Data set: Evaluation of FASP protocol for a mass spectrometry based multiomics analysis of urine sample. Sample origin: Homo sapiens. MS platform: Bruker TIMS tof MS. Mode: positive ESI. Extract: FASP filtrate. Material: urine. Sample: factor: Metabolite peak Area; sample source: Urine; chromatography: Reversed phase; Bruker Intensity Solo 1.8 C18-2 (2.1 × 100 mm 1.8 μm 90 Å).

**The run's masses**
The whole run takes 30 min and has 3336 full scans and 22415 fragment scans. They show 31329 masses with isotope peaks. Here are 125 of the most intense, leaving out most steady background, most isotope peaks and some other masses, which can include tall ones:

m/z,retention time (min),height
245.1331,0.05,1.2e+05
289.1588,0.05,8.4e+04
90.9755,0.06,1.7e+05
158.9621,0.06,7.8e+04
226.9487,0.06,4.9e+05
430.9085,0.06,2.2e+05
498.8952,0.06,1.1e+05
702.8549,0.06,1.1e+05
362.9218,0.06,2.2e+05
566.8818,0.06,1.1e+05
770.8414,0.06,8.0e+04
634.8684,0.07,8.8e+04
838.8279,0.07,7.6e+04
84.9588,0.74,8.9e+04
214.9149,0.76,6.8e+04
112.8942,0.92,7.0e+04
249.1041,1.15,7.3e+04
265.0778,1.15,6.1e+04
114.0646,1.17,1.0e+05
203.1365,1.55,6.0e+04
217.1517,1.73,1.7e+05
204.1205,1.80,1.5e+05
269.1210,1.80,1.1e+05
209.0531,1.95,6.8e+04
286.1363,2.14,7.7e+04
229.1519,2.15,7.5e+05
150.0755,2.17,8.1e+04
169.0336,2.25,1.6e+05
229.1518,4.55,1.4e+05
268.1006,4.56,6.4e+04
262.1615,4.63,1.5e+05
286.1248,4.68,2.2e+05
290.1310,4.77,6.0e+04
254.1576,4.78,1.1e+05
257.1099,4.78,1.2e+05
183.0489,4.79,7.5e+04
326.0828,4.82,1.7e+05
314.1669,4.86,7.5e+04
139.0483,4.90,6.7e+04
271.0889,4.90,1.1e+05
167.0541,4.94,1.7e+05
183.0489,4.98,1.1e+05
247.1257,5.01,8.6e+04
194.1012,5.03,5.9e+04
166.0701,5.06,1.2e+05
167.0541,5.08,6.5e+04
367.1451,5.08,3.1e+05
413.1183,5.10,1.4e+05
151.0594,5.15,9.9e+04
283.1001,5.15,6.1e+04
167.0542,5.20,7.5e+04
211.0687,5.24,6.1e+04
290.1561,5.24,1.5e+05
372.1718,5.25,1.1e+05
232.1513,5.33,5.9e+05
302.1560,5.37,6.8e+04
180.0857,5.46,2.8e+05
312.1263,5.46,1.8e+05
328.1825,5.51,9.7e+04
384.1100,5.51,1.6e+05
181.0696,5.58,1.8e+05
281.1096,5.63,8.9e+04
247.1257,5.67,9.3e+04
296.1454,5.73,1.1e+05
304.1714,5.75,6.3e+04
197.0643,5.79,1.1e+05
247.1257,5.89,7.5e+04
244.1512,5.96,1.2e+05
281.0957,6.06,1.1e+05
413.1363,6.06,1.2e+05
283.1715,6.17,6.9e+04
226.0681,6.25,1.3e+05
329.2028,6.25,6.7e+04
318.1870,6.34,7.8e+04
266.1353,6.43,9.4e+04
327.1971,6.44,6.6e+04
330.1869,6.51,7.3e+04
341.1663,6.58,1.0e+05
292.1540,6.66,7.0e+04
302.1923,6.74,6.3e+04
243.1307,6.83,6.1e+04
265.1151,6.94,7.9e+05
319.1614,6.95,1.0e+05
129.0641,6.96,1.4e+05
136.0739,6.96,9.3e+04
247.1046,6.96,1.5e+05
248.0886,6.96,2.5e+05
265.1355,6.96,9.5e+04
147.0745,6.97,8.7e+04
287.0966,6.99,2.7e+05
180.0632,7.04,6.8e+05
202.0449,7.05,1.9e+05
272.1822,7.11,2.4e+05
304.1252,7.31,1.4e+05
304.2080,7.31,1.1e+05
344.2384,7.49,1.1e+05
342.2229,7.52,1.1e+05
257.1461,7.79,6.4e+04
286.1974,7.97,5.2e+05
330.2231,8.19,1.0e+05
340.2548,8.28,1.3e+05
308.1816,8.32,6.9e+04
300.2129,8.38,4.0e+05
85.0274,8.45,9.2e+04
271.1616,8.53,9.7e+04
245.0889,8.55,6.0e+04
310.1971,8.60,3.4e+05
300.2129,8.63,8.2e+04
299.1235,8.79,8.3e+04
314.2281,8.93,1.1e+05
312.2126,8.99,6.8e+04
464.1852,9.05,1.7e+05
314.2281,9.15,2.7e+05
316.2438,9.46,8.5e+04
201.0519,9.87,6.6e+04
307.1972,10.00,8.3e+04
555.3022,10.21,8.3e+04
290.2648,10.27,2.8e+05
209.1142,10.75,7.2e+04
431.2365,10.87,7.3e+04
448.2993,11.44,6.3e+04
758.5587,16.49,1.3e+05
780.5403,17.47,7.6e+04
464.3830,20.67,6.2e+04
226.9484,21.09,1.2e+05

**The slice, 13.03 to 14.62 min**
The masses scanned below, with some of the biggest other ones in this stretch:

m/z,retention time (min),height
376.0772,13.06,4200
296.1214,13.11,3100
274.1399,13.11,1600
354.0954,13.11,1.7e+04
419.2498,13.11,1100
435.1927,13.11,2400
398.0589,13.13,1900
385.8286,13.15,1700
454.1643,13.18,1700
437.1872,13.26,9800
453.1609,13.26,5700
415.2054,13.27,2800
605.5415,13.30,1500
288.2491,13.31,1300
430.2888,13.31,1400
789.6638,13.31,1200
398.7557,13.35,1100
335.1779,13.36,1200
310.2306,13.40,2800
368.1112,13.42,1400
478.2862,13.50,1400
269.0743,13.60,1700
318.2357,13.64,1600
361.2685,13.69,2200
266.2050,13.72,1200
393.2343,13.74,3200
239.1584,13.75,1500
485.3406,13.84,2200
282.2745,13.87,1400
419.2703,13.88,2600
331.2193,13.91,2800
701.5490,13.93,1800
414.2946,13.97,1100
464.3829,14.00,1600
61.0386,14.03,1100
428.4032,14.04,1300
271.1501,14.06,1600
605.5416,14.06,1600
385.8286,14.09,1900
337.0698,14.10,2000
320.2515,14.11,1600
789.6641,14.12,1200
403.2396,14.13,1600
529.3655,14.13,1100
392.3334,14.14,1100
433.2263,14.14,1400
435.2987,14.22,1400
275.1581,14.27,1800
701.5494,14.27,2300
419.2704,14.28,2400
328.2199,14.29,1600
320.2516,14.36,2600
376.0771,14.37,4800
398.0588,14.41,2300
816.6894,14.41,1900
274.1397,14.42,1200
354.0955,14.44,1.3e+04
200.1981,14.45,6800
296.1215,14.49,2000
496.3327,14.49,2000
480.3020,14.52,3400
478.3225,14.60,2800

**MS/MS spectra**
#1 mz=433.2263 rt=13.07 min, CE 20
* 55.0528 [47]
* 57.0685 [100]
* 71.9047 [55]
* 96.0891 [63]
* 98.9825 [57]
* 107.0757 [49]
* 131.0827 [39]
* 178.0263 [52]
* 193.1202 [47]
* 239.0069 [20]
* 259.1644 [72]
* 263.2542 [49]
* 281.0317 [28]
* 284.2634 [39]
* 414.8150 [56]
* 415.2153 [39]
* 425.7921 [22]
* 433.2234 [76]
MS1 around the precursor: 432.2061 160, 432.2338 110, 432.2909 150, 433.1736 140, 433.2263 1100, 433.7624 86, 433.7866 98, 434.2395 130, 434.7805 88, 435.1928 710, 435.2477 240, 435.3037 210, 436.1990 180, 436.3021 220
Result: Neutral losses: H2O to 415.2153. Low-mass fragments fit 57.0685 C4H9+, 55.0528 C4H7+.

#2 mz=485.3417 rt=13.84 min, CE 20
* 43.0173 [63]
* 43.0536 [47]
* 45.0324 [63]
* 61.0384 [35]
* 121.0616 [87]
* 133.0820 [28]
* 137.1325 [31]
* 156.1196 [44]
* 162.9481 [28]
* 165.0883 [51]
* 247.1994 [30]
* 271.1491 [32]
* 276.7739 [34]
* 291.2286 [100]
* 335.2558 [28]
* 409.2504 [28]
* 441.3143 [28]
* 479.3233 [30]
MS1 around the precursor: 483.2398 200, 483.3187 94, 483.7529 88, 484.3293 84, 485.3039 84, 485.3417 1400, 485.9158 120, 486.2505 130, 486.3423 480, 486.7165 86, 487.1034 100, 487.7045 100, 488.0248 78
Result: Tentative composition C27H49O7+. Some main peaks are unassigned, so the spectrum may be mixed.

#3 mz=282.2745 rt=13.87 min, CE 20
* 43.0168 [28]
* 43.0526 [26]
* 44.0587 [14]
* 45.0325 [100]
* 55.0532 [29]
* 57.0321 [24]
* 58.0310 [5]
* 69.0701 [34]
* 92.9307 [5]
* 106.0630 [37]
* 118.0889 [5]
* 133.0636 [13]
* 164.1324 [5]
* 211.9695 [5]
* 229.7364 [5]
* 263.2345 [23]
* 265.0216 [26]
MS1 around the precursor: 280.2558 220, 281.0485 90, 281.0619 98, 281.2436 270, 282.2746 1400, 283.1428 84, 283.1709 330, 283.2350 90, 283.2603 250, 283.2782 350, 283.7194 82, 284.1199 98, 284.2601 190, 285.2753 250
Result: Tentative composition C18H36NO+. This scan alone may not settle the call.
Peak assignments:
m/z 43.0168 C2H3O+
m/z 43.0526 C3H7+
m/z 45.0325 C2H5O+
m/z 55.0532 C4H7+
m/z 57.0321 C3H5O+
m/z 69.0701 C5H9+

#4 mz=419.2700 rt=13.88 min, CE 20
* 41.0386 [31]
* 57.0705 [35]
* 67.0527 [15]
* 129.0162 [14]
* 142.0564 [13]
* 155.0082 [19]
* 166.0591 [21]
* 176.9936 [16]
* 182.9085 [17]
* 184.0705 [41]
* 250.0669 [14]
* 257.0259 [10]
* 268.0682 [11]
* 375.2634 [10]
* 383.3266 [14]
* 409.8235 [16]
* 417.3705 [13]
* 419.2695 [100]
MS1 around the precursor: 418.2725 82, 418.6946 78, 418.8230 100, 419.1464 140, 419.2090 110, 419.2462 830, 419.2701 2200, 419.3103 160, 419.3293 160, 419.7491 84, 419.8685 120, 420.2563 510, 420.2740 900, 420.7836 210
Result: Low-mass fragments fit 57.0705 C4H9+, 41.0386 C3H5+.

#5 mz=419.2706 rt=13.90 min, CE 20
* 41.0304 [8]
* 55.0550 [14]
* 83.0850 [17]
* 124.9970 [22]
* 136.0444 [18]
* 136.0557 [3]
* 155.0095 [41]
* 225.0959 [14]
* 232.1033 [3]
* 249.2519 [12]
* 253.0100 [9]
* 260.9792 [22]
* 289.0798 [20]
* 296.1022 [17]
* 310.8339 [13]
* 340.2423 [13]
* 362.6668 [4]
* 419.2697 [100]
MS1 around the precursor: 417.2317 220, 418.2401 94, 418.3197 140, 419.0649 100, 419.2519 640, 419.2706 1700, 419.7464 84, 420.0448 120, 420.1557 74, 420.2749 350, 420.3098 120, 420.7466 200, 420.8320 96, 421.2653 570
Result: Low-mass fragments fit 83.0850 C6H11+, 55.0550 C4H7+.

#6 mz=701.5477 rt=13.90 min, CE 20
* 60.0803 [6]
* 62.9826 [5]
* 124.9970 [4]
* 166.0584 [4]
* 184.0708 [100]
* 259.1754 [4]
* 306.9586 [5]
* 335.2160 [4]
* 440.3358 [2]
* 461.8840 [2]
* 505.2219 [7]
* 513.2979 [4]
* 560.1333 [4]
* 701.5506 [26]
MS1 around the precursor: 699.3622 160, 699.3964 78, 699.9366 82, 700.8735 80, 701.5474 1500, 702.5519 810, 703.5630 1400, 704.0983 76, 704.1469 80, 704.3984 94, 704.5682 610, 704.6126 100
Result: A weak lead: SM 34:2;O2, C39H77N2O6P, [M+H]+.
Peak assignments:
m/z 60.0803 C3H10N+
m/z 124.9970 C4HN2O3+
m/z 184.0708 C5H15NO4P+
m/z 701.5506 C39H78N2O6P+ precursor

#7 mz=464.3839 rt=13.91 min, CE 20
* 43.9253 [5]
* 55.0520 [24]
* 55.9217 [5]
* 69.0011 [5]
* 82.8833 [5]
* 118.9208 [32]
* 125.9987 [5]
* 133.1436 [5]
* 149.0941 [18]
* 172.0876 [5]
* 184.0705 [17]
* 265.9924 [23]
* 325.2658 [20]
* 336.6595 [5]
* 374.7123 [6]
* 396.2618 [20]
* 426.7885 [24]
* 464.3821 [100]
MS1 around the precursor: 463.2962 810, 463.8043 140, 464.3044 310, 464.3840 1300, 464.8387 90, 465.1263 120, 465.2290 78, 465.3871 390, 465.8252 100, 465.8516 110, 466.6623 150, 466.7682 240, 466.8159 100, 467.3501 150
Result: Low-mass fragments fit 133.1436 C5H17N4+, 55.0520 C4H7+.

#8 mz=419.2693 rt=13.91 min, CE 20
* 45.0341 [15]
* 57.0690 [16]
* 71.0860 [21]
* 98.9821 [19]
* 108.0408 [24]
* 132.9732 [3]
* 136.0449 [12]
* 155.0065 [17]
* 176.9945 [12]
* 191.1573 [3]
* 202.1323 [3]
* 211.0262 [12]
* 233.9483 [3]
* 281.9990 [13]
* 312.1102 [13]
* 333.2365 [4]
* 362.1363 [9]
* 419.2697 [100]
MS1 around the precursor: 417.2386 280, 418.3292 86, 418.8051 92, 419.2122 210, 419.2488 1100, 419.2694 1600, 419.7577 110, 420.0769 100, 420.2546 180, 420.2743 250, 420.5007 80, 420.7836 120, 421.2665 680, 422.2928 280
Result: Low-mass fragments fit 71.0860 C5H11+, 57.0690 C4H9+, 45.0341 C2H5O+. The spectrum may be mixed.

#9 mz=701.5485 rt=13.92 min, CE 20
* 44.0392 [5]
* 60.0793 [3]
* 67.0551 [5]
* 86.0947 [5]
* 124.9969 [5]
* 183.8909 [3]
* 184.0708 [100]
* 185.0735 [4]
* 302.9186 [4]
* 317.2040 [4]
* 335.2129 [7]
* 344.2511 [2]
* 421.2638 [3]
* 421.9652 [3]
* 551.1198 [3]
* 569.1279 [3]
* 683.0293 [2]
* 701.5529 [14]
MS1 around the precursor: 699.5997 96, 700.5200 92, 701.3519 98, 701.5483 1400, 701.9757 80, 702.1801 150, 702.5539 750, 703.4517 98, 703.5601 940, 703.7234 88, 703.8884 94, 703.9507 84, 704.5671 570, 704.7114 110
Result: Probably SM 34:2;O2, C39H77N2O6P, as [M+H]+. This scan alone may not settle the call.
Peak assignments:
m/z 67.0551 C5H7+
m/z 86.0947 C5H12N+
m/z 124.9969 C4HN2O3+
m/z 184.0708 C5H15NO4P+
m/z 701.5529 C39H78N2O6P+ precursor

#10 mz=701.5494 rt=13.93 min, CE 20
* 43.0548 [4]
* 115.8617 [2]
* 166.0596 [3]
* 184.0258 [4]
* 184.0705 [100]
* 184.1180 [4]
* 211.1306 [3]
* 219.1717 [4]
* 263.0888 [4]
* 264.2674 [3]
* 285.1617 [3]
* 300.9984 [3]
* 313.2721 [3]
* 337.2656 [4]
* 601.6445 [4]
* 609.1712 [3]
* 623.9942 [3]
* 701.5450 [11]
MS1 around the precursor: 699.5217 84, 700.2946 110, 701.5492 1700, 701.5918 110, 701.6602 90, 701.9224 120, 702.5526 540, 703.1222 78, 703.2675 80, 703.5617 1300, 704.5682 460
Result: Probably SM 34:2;O2, C39H77N2O6P, as [M+H]+.
Peak assignments:
m/z 184.0705 C5H15NO4P+

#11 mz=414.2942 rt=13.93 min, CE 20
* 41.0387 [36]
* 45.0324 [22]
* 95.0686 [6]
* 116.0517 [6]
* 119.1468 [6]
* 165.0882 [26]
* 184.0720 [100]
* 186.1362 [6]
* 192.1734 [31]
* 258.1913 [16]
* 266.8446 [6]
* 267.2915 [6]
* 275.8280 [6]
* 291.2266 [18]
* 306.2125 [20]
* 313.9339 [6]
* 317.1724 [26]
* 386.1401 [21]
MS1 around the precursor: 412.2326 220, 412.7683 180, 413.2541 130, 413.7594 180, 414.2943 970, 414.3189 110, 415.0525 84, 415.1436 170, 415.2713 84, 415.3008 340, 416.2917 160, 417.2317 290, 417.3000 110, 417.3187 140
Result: Low-mass fragments fit 45.0324 C2H5O+, 41.0387 C3H5+.

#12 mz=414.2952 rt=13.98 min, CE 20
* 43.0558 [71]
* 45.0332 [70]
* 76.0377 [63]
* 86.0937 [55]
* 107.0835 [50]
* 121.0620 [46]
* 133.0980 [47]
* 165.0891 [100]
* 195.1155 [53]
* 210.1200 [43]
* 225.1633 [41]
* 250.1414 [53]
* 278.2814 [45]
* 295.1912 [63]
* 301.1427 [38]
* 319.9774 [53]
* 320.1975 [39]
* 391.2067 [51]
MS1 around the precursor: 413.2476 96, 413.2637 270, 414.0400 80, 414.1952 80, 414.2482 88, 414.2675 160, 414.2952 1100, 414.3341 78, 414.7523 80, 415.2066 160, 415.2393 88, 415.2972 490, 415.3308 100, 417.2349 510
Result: Tentative composition C26H40NO3+. This ion alone may not settle the call.
Peak assignments:
m/z 43.0558 C3H7+
m/z 45.0332 C2H5O+
m/z 76.0377 C2H6NO2+
m/z 107.0835 C8H11+
m/z 165.0891 C10H13O2+
m/z 195.1155 C15H15+
m/z 225.1633 C17H21+ loss of C9H19NO3
m/z 250.1414 C14H20NO3+ loss of C12H20
m/z 278.2814 C19H36N+ loss of C7H4O3

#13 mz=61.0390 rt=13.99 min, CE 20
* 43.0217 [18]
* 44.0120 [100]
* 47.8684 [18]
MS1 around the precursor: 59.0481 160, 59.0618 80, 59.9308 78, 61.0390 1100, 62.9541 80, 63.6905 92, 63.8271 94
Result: Tentative composition CH5N2O+.
Candidates for CH4N2O [M+H]+, with the chance of each:
10% Urea, NC(N)=O
3% Formylhydrazine, NNC=O
87% none of these
Peak assignments:
m/z 44.0120 CH2NO+ loss of NH3

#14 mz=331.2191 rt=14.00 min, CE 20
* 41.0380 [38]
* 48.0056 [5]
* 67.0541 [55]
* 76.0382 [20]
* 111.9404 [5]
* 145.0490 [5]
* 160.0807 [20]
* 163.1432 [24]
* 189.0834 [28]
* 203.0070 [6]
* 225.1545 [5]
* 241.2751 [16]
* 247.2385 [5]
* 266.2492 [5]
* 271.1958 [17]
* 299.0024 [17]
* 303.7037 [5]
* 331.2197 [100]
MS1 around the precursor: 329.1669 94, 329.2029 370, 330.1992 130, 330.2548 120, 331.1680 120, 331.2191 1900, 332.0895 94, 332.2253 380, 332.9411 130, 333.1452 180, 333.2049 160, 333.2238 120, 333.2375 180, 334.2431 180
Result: Low-mass fragments fit 76.0382 C2H6NO2+, 41.0380 C3H5+.

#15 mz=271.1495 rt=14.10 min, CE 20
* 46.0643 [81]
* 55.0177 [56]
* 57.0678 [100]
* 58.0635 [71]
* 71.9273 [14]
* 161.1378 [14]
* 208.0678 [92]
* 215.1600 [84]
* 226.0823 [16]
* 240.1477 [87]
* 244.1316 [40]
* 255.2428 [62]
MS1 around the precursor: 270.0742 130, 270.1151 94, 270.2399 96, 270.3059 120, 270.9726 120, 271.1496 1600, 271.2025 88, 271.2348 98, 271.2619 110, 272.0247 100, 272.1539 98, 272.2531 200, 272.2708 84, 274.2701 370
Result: Low-mass fragments fit 58.0635 C3H8N+, 57.0678 C4H9+, 55.0177 C3H3O+, 46.0643 C2H8N+.

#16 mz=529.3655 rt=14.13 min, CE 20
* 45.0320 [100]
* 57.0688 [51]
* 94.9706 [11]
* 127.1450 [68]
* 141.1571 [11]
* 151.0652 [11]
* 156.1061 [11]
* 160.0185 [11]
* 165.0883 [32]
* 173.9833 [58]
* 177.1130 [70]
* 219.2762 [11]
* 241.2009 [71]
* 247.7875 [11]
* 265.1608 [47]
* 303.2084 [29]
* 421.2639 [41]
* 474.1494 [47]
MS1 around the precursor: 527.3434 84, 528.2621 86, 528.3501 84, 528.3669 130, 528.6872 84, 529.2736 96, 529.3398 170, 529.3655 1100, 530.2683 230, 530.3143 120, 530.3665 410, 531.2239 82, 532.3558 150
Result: Low-mass fragments fit 57.0688 C4H9+, 45.0320 C2H5O+.

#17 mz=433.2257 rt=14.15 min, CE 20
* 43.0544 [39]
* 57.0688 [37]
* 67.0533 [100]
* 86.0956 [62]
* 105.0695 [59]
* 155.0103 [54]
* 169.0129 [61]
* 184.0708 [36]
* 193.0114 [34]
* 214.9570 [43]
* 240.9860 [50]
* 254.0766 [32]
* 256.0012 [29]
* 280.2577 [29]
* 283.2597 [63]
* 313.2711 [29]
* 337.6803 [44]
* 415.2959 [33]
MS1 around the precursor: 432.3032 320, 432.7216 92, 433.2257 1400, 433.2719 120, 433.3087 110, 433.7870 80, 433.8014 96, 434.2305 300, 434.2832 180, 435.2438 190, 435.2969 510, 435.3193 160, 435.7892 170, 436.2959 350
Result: Low-mass fragments fit 86.0956 C5H12N+, 57.0688 C4H9+, 43.0544 C3H7+.

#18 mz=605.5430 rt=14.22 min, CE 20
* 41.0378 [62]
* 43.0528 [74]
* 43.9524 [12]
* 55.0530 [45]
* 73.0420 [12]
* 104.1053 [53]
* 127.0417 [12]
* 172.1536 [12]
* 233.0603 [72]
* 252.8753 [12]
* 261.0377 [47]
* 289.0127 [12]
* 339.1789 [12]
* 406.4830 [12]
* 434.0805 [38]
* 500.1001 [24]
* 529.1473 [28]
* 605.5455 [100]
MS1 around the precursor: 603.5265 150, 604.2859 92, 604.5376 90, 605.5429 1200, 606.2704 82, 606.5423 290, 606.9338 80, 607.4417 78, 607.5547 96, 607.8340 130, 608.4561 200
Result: Low-mass fragments fit 104.1053 C5H14NO+, 55.0530 C4H7+, 43.0528 C3H7+, 41.0378 C3H5+.

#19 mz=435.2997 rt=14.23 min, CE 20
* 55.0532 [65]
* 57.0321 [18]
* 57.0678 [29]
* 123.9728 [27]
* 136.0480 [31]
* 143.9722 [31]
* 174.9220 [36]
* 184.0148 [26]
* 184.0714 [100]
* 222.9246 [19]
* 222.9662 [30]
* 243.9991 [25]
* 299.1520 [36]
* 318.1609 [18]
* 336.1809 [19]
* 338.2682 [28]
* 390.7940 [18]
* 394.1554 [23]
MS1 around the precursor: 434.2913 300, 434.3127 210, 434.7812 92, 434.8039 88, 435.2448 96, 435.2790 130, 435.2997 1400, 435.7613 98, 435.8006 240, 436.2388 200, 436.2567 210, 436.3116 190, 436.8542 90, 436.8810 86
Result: Low-mass fragments fit 57.0678 C4H9+, 57.0321 C3H5O+, 55.0532 C4H7+.

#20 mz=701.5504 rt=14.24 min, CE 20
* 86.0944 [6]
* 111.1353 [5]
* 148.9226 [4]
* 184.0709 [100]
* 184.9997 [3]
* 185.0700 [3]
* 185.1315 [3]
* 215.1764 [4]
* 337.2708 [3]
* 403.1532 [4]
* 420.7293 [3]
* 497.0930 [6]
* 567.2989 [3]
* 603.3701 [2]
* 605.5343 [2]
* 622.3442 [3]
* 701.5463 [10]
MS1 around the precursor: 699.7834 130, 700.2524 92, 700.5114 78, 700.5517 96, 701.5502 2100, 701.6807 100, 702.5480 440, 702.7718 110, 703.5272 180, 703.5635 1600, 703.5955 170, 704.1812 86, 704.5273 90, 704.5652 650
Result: Probably SM 34:2;O2, C39H77N2O6P, as [M+H]+.
Peak assignments:
m/z 86.0944 C5H12N+
m/z 184.0709 C5H15NO4P+

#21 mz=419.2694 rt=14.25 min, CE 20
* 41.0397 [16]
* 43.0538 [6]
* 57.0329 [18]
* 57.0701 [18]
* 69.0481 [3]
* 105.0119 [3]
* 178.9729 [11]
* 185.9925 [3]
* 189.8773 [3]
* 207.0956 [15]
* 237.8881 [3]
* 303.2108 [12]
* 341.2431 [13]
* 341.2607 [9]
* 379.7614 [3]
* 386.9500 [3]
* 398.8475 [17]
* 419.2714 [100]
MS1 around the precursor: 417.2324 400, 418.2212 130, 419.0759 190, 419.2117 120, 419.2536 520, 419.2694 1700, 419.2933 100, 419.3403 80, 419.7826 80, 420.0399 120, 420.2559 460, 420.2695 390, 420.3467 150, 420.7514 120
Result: Low-mass fragments fit 57.0701 C4H9+, 57.0329 C3H5O+, 43.0538 C3H7+, 41.0397 C3H5+.

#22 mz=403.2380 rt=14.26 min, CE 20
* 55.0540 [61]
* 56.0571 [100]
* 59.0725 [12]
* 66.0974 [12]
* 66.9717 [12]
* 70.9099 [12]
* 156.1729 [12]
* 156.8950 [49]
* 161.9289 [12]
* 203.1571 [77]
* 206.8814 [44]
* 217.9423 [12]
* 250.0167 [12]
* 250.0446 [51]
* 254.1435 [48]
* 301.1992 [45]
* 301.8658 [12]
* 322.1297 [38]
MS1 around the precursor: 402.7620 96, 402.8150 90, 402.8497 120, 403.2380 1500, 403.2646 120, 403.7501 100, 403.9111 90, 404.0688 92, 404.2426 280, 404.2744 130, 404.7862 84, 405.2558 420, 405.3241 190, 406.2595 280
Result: Low-mass fragments fit 156.1729 C10H22N+, 55.0540 C4H7+.

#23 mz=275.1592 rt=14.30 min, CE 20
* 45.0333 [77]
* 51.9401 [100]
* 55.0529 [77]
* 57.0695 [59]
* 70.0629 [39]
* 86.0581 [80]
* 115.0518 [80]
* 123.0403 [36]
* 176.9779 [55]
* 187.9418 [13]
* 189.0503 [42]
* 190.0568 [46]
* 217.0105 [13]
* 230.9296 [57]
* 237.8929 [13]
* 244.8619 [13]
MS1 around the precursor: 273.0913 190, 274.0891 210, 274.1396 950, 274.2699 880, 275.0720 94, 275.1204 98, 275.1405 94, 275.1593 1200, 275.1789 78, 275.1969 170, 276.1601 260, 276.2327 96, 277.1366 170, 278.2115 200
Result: Low-mass fragments fit 86.0581 C4H8NO+, 70.0629 C4H8N+, 57.0695 C4H9+, 55.0529 C4H7+, 45.0333 C2H5O+.

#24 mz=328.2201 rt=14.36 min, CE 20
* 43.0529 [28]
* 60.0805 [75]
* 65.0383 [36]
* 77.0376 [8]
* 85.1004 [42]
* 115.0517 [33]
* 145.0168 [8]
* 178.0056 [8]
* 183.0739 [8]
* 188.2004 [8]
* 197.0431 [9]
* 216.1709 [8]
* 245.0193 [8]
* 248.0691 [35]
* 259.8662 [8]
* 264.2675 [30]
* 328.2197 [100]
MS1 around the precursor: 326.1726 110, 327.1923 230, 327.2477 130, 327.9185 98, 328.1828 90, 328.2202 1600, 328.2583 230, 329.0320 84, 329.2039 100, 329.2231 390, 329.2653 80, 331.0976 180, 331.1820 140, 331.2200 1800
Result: Low-mass fragments fit 85.1004 C6H13+, 60.0805 C3H10N+, 43.0529 C3H7+.

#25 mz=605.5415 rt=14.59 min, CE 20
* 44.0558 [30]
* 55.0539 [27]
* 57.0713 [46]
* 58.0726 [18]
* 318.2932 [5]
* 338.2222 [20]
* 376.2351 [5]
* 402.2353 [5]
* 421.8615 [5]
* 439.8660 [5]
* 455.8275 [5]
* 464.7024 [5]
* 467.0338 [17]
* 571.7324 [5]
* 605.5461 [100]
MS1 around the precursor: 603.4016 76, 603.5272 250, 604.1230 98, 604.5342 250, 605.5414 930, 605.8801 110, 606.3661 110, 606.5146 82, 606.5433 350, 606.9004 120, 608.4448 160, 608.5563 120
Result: Low-mass fragments fit 57.0713 C4H9+, 55.0539 C4H7+.

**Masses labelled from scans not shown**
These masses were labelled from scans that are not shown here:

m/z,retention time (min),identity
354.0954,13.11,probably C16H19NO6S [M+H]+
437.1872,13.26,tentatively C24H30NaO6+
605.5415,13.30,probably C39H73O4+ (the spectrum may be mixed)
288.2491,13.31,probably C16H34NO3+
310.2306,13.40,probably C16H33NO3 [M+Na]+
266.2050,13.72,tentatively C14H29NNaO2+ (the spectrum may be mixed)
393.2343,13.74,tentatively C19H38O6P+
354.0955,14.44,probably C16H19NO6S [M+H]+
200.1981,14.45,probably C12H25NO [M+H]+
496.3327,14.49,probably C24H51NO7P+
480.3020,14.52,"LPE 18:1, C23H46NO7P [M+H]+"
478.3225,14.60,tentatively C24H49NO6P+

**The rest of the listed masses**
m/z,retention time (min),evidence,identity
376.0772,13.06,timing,probably [M+Na]+ of the molecule that gives 354.0954 (C16H19NO6S)
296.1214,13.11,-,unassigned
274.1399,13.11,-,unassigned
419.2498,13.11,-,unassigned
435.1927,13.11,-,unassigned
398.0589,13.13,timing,probably [M+2Na-H]+ of the molecule that gives 354.0954 (C16H19NO6S)
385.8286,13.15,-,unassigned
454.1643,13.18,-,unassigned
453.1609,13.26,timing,probably [M+K]+ of the molecule that gives 437.1872 (tentatively C24H30O6)
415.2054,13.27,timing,probably [M+H]+ of the molecule that gives 437.1872 (tentatively C24H30O6)
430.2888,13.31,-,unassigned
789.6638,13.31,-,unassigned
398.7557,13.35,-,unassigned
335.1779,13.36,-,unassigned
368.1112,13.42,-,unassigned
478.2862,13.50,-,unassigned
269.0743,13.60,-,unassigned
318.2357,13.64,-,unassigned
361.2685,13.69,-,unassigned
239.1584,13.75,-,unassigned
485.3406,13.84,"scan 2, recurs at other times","tentatively C27H49O7+ (the spectrum may be mixed) (perhaps background, or a peak's tail)"
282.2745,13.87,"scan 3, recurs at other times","tentatively C18H36NO+ (perhaps background, or a peak's tail)"
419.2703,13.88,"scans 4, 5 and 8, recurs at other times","unassigned (perhaps background, or a peak's tail)"
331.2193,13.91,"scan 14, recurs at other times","unassigned (perhaps background, or a peak's tail)"
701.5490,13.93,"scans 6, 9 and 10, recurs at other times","likely SM 34:2;O2, C39H77N2O6P [M+H]+ (perhaps background, or a peak's tail)"
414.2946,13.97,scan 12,tentatively C26H40NO3+
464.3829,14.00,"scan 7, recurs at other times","unassigned (perhaps background, or a peak's tail)"
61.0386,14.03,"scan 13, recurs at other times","tentatively CH5N2O+ (perhaps background, or a peak's tail)"
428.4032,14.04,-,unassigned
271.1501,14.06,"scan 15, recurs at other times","unassigned (perhaps background, or a peak's tail)"
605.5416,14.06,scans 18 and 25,unassigned
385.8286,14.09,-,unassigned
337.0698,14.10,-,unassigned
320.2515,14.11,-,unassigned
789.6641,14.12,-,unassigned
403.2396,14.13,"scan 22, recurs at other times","unassigned (perhaps background, or a peak's tail)"
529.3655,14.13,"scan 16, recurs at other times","unassigned (perhaps background, or a peak's tail)"
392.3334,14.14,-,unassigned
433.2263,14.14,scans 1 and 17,unassigned
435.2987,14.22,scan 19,unassigned
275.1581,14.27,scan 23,unassigned
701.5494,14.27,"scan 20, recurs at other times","likely SM 34:2;O2, C39H77N2O6P [M+H]+ (perhaps background, or a peak's tail)"
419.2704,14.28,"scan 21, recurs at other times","unassigned (perhaps background, or a peak's tail)"
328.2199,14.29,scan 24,unassigned
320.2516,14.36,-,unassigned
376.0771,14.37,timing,probably [M+Na]+ of the molecule that gives 354.0955 (C16H19NO6S)
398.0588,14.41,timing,probably [M+2Na-H]+ of the molecule that gives 354.0955 (C16H19NO6S)
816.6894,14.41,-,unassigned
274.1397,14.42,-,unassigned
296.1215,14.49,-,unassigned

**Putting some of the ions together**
- At 13.11 min, 3 masses probably come from one molecule, C16H19NO6S: 354.0954 [M+H]+, 376.0772 [M+Na]+ and 398.0589 [M+2Na-H]+.
- At 13.26 min, 3 masses probably come from one molecule, C24H30O6: 437.1872 [M+Na]+, 415.2054 [M+H]+ and 453.1609 [M+K]+.
- At 14.44 min, 3 masses probably come from one molecule, C16H19NO6S: 354.0955 [M+H]+, 376.0771 [M+Na]+ and 398.0588 [M+2Na-H]+.